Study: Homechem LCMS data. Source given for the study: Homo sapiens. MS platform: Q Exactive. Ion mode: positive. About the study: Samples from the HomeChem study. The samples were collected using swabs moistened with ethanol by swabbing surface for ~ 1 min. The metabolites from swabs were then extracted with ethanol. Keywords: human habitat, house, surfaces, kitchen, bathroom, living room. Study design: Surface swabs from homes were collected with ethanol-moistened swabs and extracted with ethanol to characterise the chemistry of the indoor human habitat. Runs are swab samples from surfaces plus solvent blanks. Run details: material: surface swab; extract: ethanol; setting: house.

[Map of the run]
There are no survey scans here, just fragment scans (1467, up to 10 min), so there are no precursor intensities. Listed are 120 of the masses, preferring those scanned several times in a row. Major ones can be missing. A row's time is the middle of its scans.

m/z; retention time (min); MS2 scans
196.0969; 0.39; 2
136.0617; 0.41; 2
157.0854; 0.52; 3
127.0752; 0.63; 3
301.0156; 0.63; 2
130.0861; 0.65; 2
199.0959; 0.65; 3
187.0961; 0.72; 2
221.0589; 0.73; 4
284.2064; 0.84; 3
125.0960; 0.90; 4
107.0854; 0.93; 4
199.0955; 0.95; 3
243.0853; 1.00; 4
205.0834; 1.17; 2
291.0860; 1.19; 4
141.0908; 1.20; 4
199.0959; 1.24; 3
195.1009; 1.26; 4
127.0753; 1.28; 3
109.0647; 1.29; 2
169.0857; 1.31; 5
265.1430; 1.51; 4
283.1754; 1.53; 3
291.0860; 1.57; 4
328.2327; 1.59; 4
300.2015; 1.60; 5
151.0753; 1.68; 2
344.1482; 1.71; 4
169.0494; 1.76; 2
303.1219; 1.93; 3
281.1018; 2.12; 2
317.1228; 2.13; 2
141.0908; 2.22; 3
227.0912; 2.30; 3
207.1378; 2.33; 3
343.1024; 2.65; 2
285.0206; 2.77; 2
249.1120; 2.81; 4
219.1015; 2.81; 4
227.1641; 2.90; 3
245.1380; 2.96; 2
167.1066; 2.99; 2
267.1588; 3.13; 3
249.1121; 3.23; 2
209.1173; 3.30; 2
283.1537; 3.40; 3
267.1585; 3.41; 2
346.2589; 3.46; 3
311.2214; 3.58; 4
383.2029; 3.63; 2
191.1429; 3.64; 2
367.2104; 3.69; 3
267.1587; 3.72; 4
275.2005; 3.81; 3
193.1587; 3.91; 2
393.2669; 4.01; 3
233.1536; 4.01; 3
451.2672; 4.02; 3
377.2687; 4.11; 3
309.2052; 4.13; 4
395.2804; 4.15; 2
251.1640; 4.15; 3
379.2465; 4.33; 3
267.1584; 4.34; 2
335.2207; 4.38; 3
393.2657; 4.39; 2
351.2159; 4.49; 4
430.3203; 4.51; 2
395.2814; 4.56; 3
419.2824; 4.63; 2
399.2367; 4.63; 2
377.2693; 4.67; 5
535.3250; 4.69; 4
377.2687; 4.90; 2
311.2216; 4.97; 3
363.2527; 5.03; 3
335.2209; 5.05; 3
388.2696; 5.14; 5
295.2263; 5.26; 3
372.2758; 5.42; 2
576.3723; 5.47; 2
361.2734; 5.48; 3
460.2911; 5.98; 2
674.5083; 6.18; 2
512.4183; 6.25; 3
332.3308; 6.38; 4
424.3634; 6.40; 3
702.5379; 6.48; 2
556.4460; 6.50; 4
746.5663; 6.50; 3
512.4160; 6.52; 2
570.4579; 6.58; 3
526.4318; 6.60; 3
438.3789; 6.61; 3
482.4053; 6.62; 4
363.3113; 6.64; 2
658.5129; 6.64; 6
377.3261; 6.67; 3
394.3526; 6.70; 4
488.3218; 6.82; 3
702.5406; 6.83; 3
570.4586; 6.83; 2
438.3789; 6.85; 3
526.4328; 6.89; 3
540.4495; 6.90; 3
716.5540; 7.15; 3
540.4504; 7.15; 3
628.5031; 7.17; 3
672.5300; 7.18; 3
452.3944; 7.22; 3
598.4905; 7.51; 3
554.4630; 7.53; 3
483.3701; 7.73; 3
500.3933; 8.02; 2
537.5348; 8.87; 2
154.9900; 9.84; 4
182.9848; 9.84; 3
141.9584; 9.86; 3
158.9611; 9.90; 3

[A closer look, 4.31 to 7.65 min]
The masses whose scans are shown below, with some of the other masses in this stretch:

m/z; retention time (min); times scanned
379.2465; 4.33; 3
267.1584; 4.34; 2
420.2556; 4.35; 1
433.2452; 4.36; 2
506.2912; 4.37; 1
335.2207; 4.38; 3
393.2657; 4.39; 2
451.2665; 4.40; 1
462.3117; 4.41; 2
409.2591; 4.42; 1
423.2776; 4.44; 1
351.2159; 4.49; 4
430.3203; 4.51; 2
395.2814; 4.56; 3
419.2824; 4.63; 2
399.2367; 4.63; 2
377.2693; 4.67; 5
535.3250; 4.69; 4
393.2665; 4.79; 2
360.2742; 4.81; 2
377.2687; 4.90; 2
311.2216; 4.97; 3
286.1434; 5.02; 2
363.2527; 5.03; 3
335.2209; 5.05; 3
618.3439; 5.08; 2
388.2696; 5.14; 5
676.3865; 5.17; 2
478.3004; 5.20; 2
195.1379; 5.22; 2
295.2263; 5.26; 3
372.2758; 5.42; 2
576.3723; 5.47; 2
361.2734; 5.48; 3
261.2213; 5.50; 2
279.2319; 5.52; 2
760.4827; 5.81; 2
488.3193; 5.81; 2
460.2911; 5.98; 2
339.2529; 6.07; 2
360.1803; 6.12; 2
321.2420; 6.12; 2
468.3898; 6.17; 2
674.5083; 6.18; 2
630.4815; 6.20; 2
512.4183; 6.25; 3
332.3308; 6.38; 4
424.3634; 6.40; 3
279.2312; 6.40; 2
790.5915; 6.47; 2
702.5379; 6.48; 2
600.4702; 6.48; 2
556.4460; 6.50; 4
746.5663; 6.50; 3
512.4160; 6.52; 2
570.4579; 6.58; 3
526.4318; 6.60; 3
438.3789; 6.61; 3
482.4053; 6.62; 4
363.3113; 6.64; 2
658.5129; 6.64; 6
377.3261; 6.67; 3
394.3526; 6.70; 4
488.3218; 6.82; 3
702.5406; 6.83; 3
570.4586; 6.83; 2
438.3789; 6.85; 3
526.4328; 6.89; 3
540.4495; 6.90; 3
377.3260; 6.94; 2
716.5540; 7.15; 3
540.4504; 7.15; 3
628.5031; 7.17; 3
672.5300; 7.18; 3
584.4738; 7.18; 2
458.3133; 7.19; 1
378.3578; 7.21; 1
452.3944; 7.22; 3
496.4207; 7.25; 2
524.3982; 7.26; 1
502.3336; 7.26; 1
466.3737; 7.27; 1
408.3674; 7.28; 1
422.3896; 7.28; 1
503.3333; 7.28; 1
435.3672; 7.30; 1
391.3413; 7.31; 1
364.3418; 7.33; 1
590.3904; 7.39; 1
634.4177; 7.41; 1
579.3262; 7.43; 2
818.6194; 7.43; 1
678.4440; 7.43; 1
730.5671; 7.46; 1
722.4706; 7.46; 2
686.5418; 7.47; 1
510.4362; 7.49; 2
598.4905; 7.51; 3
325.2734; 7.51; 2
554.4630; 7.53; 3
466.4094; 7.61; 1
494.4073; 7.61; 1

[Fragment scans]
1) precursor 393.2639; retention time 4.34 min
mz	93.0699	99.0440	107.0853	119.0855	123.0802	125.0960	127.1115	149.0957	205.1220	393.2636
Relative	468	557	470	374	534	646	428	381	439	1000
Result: Tentative composition C23H37O5+. A better scan would help confirm this. Estimated probability 0.76.
Peaks:
  393.2636 C23H37O5+ precursor
  205.1220 C13H17O2+
  149.0957 C10H13O+
  127.1115 C8H15O+
  125.0960 C8H13O+
  123.0802 C8H11O+
  119.0855 C9H11+
  107.0853 C8H11+
  99.0440 C5H7O2+
  93.0699 C7H9+

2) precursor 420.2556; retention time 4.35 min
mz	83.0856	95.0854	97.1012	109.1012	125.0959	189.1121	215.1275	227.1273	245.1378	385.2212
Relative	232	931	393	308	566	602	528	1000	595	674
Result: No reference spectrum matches. Formula: undetermined. Small ions: 125.0959 C8H13O+, 109.1012 C8H13+, 97.1012 C7H13+, 95.0854 C7H11+, 83.0856 C6H11+.

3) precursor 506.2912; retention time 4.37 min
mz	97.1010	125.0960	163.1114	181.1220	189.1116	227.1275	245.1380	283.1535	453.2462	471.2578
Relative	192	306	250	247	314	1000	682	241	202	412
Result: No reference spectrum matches. Ranked ion formulas (unconfirmed): C28H44NO5S+ 0.30. Small ions: 163.1114 C11H15O+, 125.0960 C8H13O+, 97.1010 C7H13+.

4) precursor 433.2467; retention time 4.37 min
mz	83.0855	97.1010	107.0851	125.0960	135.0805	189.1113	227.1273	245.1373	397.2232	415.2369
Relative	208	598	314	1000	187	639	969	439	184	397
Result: Reads as magnesium adduct ion (MgC18H39N3O5S+). Estimated probability 0.54.

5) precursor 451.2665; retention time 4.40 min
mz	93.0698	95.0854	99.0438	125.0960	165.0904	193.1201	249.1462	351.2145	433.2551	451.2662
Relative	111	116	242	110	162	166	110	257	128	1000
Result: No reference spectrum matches. Ranked ion formulas (unconfirmed): C23H40NaO7+ 0.67. The first would be C23H40O7 as [M+Na]+. If C23H40NaO7+: fragments: 433.2551 C23H38NaO6+, 351.2145 C18H32NaO5+, 249.1462 C13H22NaO3+, 193.1201 C10H18NaO2+, 165.0904 C10H13O2+, 125.0960 C8H13O+, 99.0438 C5H7O2+, 95.0854 C7H11+, 93.0698 C7H9+. Losses from the precursor: H2O to 433.2551.

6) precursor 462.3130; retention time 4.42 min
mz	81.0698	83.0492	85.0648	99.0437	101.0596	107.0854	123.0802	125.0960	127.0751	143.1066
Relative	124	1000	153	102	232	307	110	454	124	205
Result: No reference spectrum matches. Ranked ion formulas (unconfirmed): C27H45NO3P+ 0.17. Small ions: 143.1066 C8H15O2+, 127.0751 C7H11O2+, 125.0960 C8H13O+, 123.0802 C8H11O+, 107.0854 C8H11+, 101.0596 C5H9O2+, 99.0437 C5H7O2+, 85.0648 C5H9O+, 83.0492 C5H7O+, 81.0698 C6H9+.

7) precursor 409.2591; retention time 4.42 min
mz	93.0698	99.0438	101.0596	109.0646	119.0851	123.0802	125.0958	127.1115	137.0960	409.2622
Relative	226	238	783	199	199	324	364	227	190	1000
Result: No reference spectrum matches. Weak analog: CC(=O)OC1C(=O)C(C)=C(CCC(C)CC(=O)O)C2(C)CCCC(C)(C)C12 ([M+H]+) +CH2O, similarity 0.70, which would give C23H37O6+. Ranked ion formulas (unconfirmed): C23H37O6+ 0.85; C24H33N4O2+ 0.15. If C23H37O6+: assigned ions: 137.0960 C9H13O+, 127.1115 C8H15O+, 125.0958 C8H13O+, 123.0802 C8H11O+, 119.0851 C9H11+, 109.0646 C7H9O+, 101.0596 C5H9O2+, 99.0438 C5H7O2+, 93.0698 C7H9+.

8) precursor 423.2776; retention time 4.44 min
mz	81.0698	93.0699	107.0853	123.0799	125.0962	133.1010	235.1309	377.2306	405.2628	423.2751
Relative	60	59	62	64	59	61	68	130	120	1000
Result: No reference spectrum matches. Formula: undetermined. Small ions: 133.1010 C10H13+, 125.0962 C8H13O+, 107.0853 C8H11+, 93.0699 C7H9+, 81.0698 C6H9+.

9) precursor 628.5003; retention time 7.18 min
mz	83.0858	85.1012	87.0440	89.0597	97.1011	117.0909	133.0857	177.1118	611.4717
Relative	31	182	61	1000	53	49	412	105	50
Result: Tentatively CCCCCCCCCCCCCCOCCOCCOCCOCCOCCOCCOCCOCCOCCO or a related isomer (C32H66O10, [M+NH4]+). Estimated probability 0.52.
Peaks:
  611.4717 C32H67O10+ (loss of NH3)
  177.1118 C8H17O4+
  133.0857 C6H13O3+
  117.0909 C6H13O2+
  97.1011 C7H13+
  89.0597 C4H9O2+
  87.0440 C4H7O2+
  85.1012 C6H13+

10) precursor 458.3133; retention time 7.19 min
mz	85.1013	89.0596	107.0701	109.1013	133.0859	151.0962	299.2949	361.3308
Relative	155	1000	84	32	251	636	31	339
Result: [M+NH4]+ of C21H44O7S; probably 2-[2-(2-pentadecoxyethoxy)ethoxy]ethyl hydrogen sulfate, CCCCCCCCCCCCCCCOCCOCCOCCOS(=O)(=O)O or a near isomer. Estimated probability 0.70. Class: Organic sulfuric acids and derivatives.
Peaks:
  361.3308 C21H45O4+ (loss of H3NO3S)
  151.0962 C6H15O4+
  133.0859 C6H13O3+
  107.0701 C4H11O3+
  89.0596 C4H9O2+
  85.1013 C6H13+

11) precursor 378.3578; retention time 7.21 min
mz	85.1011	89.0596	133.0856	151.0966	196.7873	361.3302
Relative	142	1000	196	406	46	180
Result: Tentatively 2-[2-(2-pentadecoxyethoxy)ethoxy]ethanol, CCCCCCCCCCCCCCCOCCOCCOCCO or a related isomer (C21H44O4, [M+NH4]+). Estimated probability 0.66. Class: Organooxygen compounds.
Peaks:
  361.3302 C21H45O4+ (loss of NH3)
  151.0966 C6H15O4+
  85.1011 C6H13+

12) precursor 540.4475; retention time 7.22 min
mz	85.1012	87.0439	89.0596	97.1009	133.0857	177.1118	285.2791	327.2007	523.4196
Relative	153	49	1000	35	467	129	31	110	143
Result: Tentatively CCCCCCCCCCCCCCOCCOCCOCCOCCOCCOCCOCCO or a related isomer (C28H58O8, [M+NH4]+). Estimated probability 0.59. Class: Organooxygen compounds.
Peaks:
  523.4196 C28H59O8+ (loss of NH3)
  327.2007 C14H31O8+
  87.0439 C4H7O2+
  85.1012 C6H13+

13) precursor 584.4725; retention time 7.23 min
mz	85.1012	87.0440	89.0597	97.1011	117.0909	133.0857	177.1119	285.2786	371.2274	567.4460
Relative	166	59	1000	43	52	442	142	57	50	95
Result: Tentatively CCCCCCCCCCCCCCOCCOCCOCCOCCOCCOCCOCCOCCO or a related isomer (C30H62O9, [M+NH4]+). Estimated probability 0.65. Class: Organooxygen compounds.
Peaks:
  567.4460 C30H63O9+ (loss of NH3)
  371.2274 C16H35O9+
  285.2786 C18H37O2+
  177.1119 C8H17O4+
  133.0857 C6H13O3+
  117.0909 C6H13O2+
  97.1011 C7H13+
  89.0597 C4H9O2+
  87.0440 C4H7O2+
  85.1012 C6H13+

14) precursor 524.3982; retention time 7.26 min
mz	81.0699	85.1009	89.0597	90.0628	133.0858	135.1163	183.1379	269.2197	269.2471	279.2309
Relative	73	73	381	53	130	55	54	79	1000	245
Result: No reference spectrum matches. Ranked ion formulas (unconfirmed): C27H58NO6S+ 0.10. Small ions: 135.1163 C10H15+, 133.0858 C6H13O3+, 89.0597 C4H9O2+, 85.1009 C6H13+, 81.0699 C6H9+. Often a marker: 89.0597 (polyethylene glycol unit); isomers are possible.

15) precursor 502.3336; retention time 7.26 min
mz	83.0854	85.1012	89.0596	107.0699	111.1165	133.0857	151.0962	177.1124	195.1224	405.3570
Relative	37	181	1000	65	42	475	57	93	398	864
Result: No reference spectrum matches. Ranked ion formulas (unconfirmed): C24H49NNaO8+ 0.31. Small ions: 133.0857 C6H13O3+, 107.0699 C4H11O3+, 89.0596 C4H9O2+, 85.1012 C6H13+. Often a marker: 133.0857 (polyethylene glycol unit), 89.0596 (polyethylene glycol unit); isomers are possible.

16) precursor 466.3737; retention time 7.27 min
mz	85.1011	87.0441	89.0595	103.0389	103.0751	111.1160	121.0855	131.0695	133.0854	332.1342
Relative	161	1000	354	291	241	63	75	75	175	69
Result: Likely formula C24H48O7 ([M+NH4]+, ion C24H52NO7+). Estimated probability 0.87. Class: Carboxylic acids and derivatives.
Peaks:
  131.0695 C6H11O3+
  121.0855 C5H13O3+
  111.1160 C8H15+
  103.0751 C5H11O2+
  103.0389 C4H7O3+
  87.0441 C4H7O2+
  85.1011 C6H13+

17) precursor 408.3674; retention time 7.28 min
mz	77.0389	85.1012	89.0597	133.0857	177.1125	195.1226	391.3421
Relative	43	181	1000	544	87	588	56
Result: Tentatively 2-[2-[2-(2-tetradecoxyethoxy)ethoxy]ethoxy]ethanol, CCCCCCCCCCCCCCOCCOCCOCCOCCO or a related isomer (C22H46O5, [M+NH4]+). Estimated probability 0.63. Class: Organooxygen compounds.
Peaks:
  391.3421 C22H47O5+ (loss of NH3)
  195.1226 C8H19O5+
  85.1012 C6H13+
  77.0389 C6H5+

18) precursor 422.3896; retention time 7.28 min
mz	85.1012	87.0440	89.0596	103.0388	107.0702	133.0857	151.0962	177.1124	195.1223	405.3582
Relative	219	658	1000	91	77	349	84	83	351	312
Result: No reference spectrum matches. Formula: undetermined. Small ions: 133.0857 C6H13O3+, 107.0702 C4H11O3+, 103.0388 C4H7O3+, 89.0596 C4H9O2+, 87.0440 C4H7O2+, 85.1012 C6H13+. Often a marker: 133.0857 (polyethylene glycol unit), 89.0596 (polyethylene glycol unit); isomers are possible.

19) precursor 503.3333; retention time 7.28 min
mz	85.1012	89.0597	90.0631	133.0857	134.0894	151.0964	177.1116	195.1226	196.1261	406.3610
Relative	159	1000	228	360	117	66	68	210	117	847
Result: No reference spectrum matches. Formula: undetermined. Small ions: 151.0964 C6H15O4+, 133.0857 C6H13O3+, 89.0597 C4H9O2+, 85.1012 C6H13+. Often a marker: 133.0857 (polyethylene glycol unit), 89.0597 (polyethylene glycol unit); isomers are possible.

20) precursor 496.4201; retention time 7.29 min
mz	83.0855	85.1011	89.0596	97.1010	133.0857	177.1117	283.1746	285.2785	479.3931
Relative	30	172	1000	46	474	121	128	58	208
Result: Tentatively 3,6,9,12,15,18-Hexaoxadotriacontan-1-ol, CCCCCCCCCCCCCCOCCOCCOCCOCCOCCOCCO or a related isomer (C26H54O7, [M+NH4]+). Estimated probability 0.59. Class: Organooxygen compounds.
Peaks:
  479.3931 C26H55O7+ (loss of NH3)
  283.1746 C12H27O7+
  97.1010 C7H13+
  85.1011 C6H13+

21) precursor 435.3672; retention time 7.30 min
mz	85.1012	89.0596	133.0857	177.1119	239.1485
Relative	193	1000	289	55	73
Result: Tentatively CCCCCCCCCCCCCCOCCOCCOCCOCCOCCO or a related isomer (C24H50O6, [M+H]+). Estimated probability 0.57. Class: Organooxygen compounds.
Peaks:
  239.1485 C10H23O6+
  85.1012 C6H13+

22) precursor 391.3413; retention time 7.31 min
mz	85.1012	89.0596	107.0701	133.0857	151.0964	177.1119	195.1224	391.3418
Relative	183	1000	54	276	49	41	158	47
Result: Comes out with scan 17, and together they fit one molecule, C22H46O5, as [M+NH4]+ there and [M+H]+ here. [M+H]+ of C22H46O5; probably 2-[2-[2-(2-tetradecoxyethoxy)ethoxy]ethoxy]ethanol, CCCCCCCCCCCCCCOCCOCCOCCOCCO or a near isomer. Estimated probability 0.71. Class: Organooxygen compounds.
Peaks:
  391.3418 C22H47O5+ precursor
  195.1224 C8H19O5+
  151.0964 C6H15O4+
  107.0701 C4H11O3+
  85.1012 C6H13+

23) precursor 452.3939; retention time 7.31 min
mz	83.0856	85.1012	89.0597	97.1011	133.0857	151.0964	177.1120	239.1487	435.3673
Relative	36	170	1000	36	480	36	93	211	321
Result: Appears at about the same time as scan 21, and together they fit one molecule, C24H50O6, as [M+H]+ there and [M+NH4]+ here. [M+NH4]+ of C24H50O6; probably CCCCCCCCCCCCCCOCCOCCOCCOCCOCCO or a near isomer. Estimated probability 0.73. Class: Organooxygen compounds.
Peaks:
  435.3673 C24H51O6+ (loss of NH3)
  239.1487 C10H23O6+
  85.1012 C6H13+

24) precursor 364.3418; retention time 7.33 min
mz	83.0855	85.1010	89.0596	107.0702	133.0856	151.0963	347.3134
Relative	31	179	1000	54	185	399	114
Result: Tentatively 2-[2-(2-tetradecoxyethoxy)ethoxy]ethanol, CCCCCCCCCCCCCCOCCOCCOCCO or a related isomer (C20H42O4, [M+NH4]+). Estimated probability 0.61. Class: Organooxygen compounds.
Peaks:
  151.0963 C6H15O4+
  107.0702 C4H11O3+
  85.1010 C6H13+

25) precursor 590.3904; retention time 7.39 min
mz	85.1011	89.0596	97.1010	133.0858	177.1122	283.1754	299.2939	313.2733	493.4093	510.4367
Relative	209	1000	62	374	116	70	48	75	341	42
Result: Tentative composition C30H56NO10+.
Peaks:
  313.2733 C19H37O3+
  299.2939 C19H39O2+
  283.1754 C12H27O7+
  177.1122 C8H17O4+
  133.0858 C6H13O3+
  97.1010 C7H13+
  89.0596 C4H9O2+
  85.1011 C6H13+

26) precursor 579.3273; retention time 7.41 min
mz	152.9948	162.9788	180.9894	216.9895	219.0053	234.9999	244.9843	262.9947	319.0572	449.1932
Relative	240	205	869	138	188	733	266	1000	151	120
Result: Likely formula C28H51O10P ([M+H]+, ion C28H52O10P+). Estimated probability 0.86.
Ranked candidates for C28H51O10P [M+H]+:
  18% CCCCOC(=O)CC(C(=O)OCCCC)P(=O)(OCCCC)C(CC(=O)OCCCC)C(=O)OCCCC (in silico)
  82% not listed
Peaks:
  449.1932 C20H34O9P+
  262.9947 C8H8O8P+
  244.9843 C8H6O7P+
  234.9999 C7H8O7P+
  219.0053 C7H8O6P+
  216.9895 C7H6O6P+
  180.9894 C4H6O6P+
  162.9788 C4H4O5P+
  152.9948 C3H6O5P+

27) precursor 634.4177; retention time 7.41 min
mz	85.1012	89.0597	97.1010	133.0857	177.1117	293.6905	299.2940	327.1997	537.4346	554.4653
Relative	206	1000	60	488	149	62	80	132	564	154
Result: Likely formula C29H60O11S ([M+NH4]+, ion C29H64NO11S+). Estimated probability 0.85.
Ranked candidates for C29H60O11S [M+NH4]+:
  15% CCCCCCCCCCCCCCCOCCOCCOCCOCCOCCOCCOCCOS(=O)(=O)O (in silico)
  85% not listed
Peaks:
  537.4346 C29H61O8+ (loss of H3NO3S)
  299.2940 C19H39O2+
  177.1117 C8H17O4+
  133.0857 C6H13O3+
  97.1010 C7H13+
  89.0597 C4H9O2+
  85.1012 C6H13+

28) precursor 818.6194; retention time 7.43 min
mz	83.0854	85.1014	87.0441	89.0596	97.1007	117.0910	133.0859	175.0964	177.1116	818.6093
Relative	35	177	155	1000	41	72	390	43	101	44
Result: Tentatively CCCCCCCCCCCCCCCOCCOCCOCCOCCOCCOCCOCCOCCOCCOCCOCCOCCOCCO or a related isomer (C41H84O14, [M+NH4]+). Estimated probability 0.50.
Peaks:
  818.6093 C41H88NO14+ precursor
  177.1116 C8H17O4+
  175.0964 C8H15O4+
  133.0859 C6H13O3+
  117.0910 C6H13O2+
  97.1007 C7H13+
  89.0596 C4H9O2+
  87.0441 C4H7O2+
  85.1014 C6H13+

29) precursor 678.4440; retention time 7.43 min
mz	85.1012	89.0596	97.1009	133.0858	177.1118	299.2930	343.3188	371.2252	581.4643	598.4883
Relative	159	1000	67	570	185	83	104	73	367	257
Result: Likely formula C31H64O12S ([M+NH4]+, ion C31H68NO12S+). Estimated probability 0.76.
Ranked candidates for C31H64O12S [M+NH4]+:
  17% CCCCCCCCCCCCCCCOCCOCCOCCOCCOCCOCCOCCOCCOS(=O)(=O)O (in silico)
  83% not listed
Peaks:
  371.2252 C20H35O4S+
  299.2930 C19H39O2+
  177.1118 C8H17O4+
  133.0858 C6H13O3+
  97.1009 C7H13+
  89.0596 C4H9O2+
  85.1012 C6H13+

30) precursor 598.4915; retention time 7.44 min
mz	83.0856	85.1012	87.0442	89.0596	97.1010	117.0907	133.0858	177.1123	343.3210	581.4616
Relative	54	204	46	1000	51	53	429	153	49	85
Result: Tentatively CCCCCCCCCCCCCCCOCCOCCOCCOCCOCCOCCOCCOCCO or a related isomer (C31H64O9, [M+NH4]+). Estimated probability 0.68. Class: Organooxygen compounds.
Peaks:
  581.4616 C31H65O9+ (loss of NH3)
  117.0907 C6H13O2+
  97.1010 C7H13+
  87.0442 C4H7O2+
  85.1012 C6H13+
  83.0856 C6H11+

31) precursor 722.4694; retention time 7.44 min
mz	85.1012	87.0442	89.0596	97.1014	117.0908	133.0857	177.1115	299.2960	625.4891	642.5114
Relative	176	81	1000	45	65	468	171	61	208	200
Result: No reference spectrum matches. Formula: undetermined. Losses from the precursor: SO3 to 642.5114. Small ions: 133.0857 C6H13O3+, 117.0908 C6H13O2+, 89.0596 C4H9O2+, 87.0442 C4H7O2+, 85.1012 C6H13+. Often a marker: 133.0857 (polyethylene glycol unit), 89.0596 (polyethylene glycol unit); isomers are possible.

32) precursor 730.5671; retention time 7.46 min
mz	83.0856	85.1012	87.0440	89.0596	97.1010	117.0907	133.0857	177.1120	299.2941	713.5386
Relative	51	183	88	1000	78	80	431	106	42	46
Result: Tentatively CCCCCCCCCCCCCCCOCCOCCOCCOCCOCCOCCOCCOCCOCCOCCOCCO or a related isomer (C37H76O12, [M+NH4]+). Estimated probability 0.52. Class: Organooxygen compounds.
Ranked candidates for C37H76O12 [M+NH4]+:
  41% CCCCCCCCCCCCCCCOCCOCCOCCOCCOCCOCCOCCOCCOCCOCCOCCO
  59% not listed
Peaks:
  713.5386 C37H77O12+ (loss of NH3)
  299.2941 C19H39O2+
  177.1120 C8H17O4+
  133.0857 C6H13O3+
  117.0907 C6H13O2+
  97.1010 C7H13+
  89.0596 C4H9O2+
  87.0440 C4H7O2+
  85.1012 C6H13+
  83.0856 C6H11+

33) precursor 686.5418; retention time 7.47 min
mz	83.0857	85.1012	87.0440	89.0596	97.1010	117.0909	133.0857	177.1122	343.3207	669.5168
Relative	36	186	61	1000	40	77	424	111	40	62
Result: Tentatively CCCCCCCCCCCCCCCOCCOCCOCCOCCOCCOCCOCCOCCOCCOCCO or a related isomer (C35H72O11, [M+NH4]+). Estimated probability 0.63.
Peaks:
  669.5168 C35H73O11+ (loss of NH3)
  343.3207 C21H43O3+
  177.1122 C8H17O4+
  133.0857 C6H13O3+
  117.0909 C6H13O2+
  97.1010 C7H13+
  89.0596 C4H9O2+
  87.0440 C4H7O2+
  85.1012 C6H13+

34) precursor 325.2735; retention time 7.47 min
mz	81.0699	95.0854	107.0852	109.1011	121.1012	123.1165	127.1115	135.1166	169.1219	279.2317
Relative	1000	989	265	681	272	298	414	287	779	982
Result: Likely formula C20H36O3 ([M+H]+, ion C20H37O3+). Estimated probability 0.88.
Peaks:
  279.2317 C18H31O2+ (loss of C2H6O)
  169.1219 C10H17O2+
  135.1166 C10H15+
  127.1115 C8H15O+
  123.1165 C9H15+
  121.1012 C9H13+
  109.1011 C8H13+
  107.0852 C8H11+
  95.0854 C7H11+
  81.0699 C6H9+

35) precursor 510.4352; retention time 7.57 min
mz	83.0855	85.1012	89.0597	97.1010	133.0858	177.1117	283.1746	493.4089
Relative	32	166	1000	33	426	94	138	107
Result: Tentatively CCCCCCCCCCCCCCCOCCOCCOCCOCCOCCOCCO or a related isomer (C27H56O7, [M+NH4]+). Estimated probability 0.50. Class: Organooxygen compounds.
Peaks:
  493.4089 C27H57O7+ (loss of NH3)
  283.1746 C12H27O7+
  85.1012 C6H13+

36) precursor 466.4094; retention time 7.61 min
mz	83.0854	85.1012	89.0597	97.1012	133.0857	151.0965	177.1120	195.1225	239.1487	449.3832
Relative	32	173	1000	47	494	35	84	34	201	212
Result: Tentatively CCCCCCCCCCCCCCCOCCOCCOCCOCCOCCO or a related isomer (C25H52O6, [M+NH4]+). Estimated probability 0.54. Class: Organooxygen compounds.
Peaks:
  449.3832 C25H53O6+ (loss of NH3)
  239.1487 C10H23O6+
  97.1012 C7H13+
  85.1012 C6H13+

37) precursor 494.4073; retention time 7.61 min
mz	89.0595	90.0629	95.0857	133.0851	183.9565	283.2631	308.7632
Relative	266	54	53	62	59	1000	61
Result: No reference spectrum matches. Formula: undetermined. Small ions: 95.0857 C7H11+, 89.0595 C4H9O2+. Often a marker: 89.0595 (polyethylene glycol unit); isomers are possible.

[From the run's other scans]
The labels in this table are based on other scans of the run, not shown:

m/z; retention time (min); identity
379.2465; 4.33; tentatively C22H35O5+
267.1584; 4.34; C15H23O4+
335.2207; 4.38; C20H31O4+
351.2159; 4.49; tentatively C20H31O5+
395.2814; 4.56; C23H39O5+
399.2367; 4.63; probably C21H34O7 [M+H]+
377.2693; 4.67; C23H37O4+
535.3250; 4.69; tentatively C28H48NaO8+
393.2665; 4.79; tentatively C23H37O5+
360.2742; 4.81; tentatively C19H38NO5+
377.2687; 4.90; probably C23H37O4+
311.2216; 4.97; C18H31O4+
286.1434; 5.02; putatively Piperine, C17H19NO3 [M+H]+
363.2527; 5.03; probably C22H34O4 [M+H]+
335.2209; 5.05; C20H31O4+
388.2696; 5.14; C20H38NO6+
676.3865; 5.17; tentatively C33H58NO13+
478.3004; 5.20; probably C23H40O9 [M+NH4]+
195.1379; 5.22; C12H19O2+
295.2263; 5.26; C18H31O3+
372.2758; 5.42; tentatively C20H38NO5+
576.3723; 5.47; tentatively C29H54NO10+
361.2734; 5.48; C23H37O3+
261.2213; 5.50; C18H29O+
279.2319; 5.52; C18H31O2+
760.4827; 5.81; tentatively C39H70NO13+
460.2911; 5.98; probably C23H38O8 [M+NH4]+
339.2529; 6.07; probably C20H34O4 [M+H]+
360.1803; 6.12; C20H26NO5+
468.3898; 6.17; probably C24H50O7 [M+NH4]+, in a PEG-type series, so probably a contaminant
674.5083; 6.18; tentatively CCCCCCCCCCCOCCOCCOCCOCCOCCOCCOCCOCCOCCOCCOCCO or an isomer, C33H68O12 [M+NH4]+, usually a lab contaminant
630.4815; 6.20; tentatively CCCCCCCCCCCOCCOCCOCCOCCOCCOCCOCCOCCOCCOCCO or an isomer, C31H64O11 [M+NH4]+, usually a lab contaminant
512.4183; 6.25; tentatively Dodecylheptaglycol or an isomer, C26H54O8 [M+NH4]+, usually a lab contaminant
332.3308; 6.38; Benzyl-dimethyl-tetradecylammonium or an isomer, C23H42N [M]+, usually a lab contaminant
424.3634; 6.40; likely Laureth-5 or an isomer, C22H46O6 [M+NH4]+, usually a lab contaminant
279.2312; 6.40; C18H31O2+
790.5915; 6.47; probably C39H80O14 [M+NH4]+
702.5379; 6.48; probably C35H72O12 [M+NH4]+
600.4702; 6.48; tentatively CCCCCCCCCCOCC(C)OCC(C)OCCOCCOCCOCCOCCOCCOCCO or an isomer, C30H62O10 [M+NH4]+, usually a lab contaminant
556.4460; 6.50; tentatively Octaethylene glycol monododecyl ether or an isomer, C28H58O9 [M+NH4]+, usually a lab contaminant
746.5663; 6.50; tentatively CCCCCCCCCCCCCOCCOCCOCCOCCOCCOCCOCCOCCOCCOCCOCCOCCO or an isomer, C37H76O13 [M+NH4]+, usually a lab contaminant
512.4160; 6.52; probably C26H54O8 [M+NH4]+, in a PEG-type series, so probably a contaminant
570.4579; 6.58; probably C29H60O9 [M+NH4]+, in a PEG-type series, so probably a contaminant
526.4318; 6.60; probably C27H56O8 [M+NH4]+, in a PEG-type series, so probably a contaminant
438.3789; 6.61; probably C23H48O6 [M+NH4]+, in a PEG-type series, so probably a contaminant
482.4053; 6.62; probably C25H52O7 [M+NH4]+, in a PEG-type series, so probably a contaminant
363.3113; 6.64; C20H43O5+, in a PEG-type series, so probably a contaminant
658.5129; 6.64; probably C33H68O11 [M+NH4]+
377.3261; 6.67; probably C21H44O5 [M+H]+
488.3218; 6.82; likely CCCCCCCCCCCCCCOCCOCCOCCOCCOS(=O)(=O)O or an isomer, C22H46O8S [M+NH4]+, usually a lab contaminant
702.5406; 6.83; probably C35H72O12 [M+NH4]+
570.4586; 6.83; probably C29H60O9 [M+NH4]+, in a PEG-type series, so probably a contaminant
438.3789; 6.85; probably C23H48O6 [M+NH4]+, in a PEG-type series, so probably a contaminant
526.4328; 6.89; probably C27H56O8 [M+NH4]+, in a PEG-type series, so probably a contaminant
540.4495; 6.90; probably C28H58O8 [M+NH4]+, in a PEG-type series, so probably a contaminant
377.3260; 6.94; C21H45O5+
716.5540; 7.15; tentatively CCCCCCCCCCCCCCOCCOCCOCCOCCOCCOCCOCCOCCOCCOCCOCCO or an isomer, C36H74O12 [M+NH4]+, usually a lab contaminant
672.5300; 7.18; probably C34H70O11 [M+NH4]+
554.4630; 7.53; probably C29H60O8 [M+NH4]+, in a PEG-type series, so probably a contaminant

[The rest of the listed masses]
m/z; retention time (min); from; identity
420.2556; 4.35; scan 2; unknown
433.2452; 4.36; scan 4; probably a magnesium adduct ion
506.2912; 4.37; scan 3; unknown
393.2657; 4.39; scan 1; tentatively C23H37O5+
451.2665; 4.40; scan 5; unknown
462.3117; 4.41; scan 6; unknown
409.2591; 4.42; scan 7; unknown
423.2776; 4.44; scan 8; unknown
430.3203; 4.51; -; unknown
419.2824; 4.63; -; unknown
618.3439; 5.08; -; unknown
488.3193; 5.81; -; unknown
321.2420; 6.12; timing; probably [M+H-H2O]+ of the molecule that gives 339.2529 (C20H34O4)
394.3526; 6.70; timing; probably [M+NH4]+ of the molecule that gives 377.3261 (C21H44O5)
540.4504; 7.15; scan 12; tentatively CCCCCCCCCCCCCCOCCOCCOCCOCCOCCOCCOCCO or an isomer, C28H58O8 [M+NH4]+, usually a lab contaminant
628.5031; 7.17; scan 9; tentatively CCCCCCCCCCCCCCOCCOCCOCCOCCOCCOCCOCCOCCOCCO or an isomer, C32H66O10 [M+NH4]+, usually a lab contaminant
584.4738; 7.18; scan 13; tentatively CCCCCCCCCCCCCCOCCOCCOCCOCCOCCOCCOCCOCCO or an isomer, C30H62O9 [M+NH4]+, usually a lab contaminant
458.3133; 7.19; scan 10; likely 2-[2-(2-pentadecoxyethoxy)ethoxy]ethyl hydrogen sulfate or an isomer, C21H44O7S [M+NH4]+, usually a lab contaminant
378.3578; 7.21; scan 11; tentatively 2-[2-(2-pentadecoxyethoxy)ethoxy]ethanol or an isomer, C21H44O4 [M+NH4]+, usually a lab contaminant
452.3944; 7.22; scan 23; likely CCCCCCCCCCCCCCOCCOCCOCCOCCOCCO or an isomer, C24H50O6 [M+NH4]+, usually a lab contaminant
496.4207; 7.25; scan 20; tentatively 3,6,9,12,15,18-Hexaoxadotriacontan-1-ol or an isomer, C26H54O7 [M+NH4]+, usually a lab contaminant
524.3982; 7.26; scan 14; unknown
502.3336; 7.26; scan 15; unknown
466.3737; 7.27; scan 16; probably C24H48O7 [M+NH4]+
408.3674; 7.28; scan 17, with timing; probably [M+NH4]+ of the molecule that gives 391.3413 (C22H46O5), usually a lab contaminant
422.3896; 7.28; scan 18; unknown
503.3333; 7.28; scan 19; unknown
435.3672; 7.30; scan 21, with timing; probably [M+H]+ of the molecule that gives 452.3944 (likely CCCCCCCCCCCCCCOCCOCCOCCOCCOCCO or an isomer), usually a lab contaminant
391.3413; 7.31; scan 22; likely 2-[2-[2-(2-tetradecoxyethoxy)ethoxy]ethoxy]ethanol or an isomer, C22H46O5 [M+H]+, usually a lab contaminant
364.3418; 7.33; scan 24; tentatively 2-[2-(2-tetradecoxyethoxy)ethoxy]ethanol or an isomer, C20H42O4 [M+NH4]+, usually a lab contaminant
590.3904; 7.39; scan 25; tentatively C30H56NO10+, in a PEG-type series, so probably a contaminant
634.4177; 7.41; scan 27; probably C29H60O11S [M+NH4]+, in a PEG-type series, so probably a contaminant
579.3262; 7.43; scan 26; probably C28H51O10P [M+H]+
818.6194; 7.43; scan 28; tentatively CCCCCCCCCCCCCCCOCCOCCOCCOCCOCCOCCOCCOCCOCCOCCOCCOCCOCCO or an isomer, C41H84O14 [M+NH4]+, usually a lab contaminant
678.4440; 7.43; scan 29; probably C31H64O12S [M+NH4]+, in a PEG-type series, so probably a contaminant
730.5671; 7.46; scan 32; tentatively CCCCCCCCCCCCCCCOCCOCCOCCOCCOCCOCCOCCOCCOCCOCCOCCO or an isomer, C37H76O12 [M+NH4]+, usually a lab contaminant
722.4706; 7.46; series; probably a PEG-type polymer or detergent, one of a series 44.026 Da apart in neutral mass
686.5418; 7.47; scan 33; tentatively CCCCCCCCCCCCCCCOCCOCCOCCOCCOCCOCCOCCOCCOCCOCCO or an isomer, C35H72O11 [M+NH4]+, usually a lab contaminant
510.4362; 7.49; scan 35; tentatively CCCCCCCCCCCCCCCOCCOCCOCCOCCOCCOCCO or an isomer, C27H56O7 [M+NH4]+, usually a lab contaminant
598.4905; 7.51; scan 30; tentatively CCCCCCCCCCCCCCCOCCOCCOCCOCCOCCOCCOCCOCCO or an isomer, C31H64O9 [M+NH4]+, usually a lab contaminant
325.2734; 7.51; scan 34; probably C20H36O3 [M+H]+
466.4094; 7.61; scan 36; tentatively CCCCCCCCCCCCCCCOCCOCCOCCOCCOCCO or an isomer, C25H52O6 [M+NH4]+, usually a lab contaminant
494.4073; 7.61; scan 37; unknown

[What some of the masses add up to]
- At 6.07 min, 2 masses probably come from one molecule, C20H34O4: 339.2529 [M+H]+ and 321.2420 [M+H-H2O]+.
- At 6.67 min, 2 masses probably come from one molecule, C21H44O5: 377.3261 [M+H]+ and 394.3526 [M+NH4]+.
- At 7.22 min, 2 masses probably come from one molecule, likely CCCCCCCCCCCCCCOCCOCCOCCOCCOCCO or an isomer (C24H50O6), usually a lab contaminant: 452.3944 [M+NH4]+ and 435.3672 [M+H]+.
- At 7.31 min, 2 masses probably come from one molecule, likely 2-[2-[2-(2-tetradecoxyethoxy)ethoxy]ethoxy]ethanol or an isomer (C22H46O5), usually a lab contaminant: 391.3413 [M+H]+ and 408.3674 [M+NH4]+.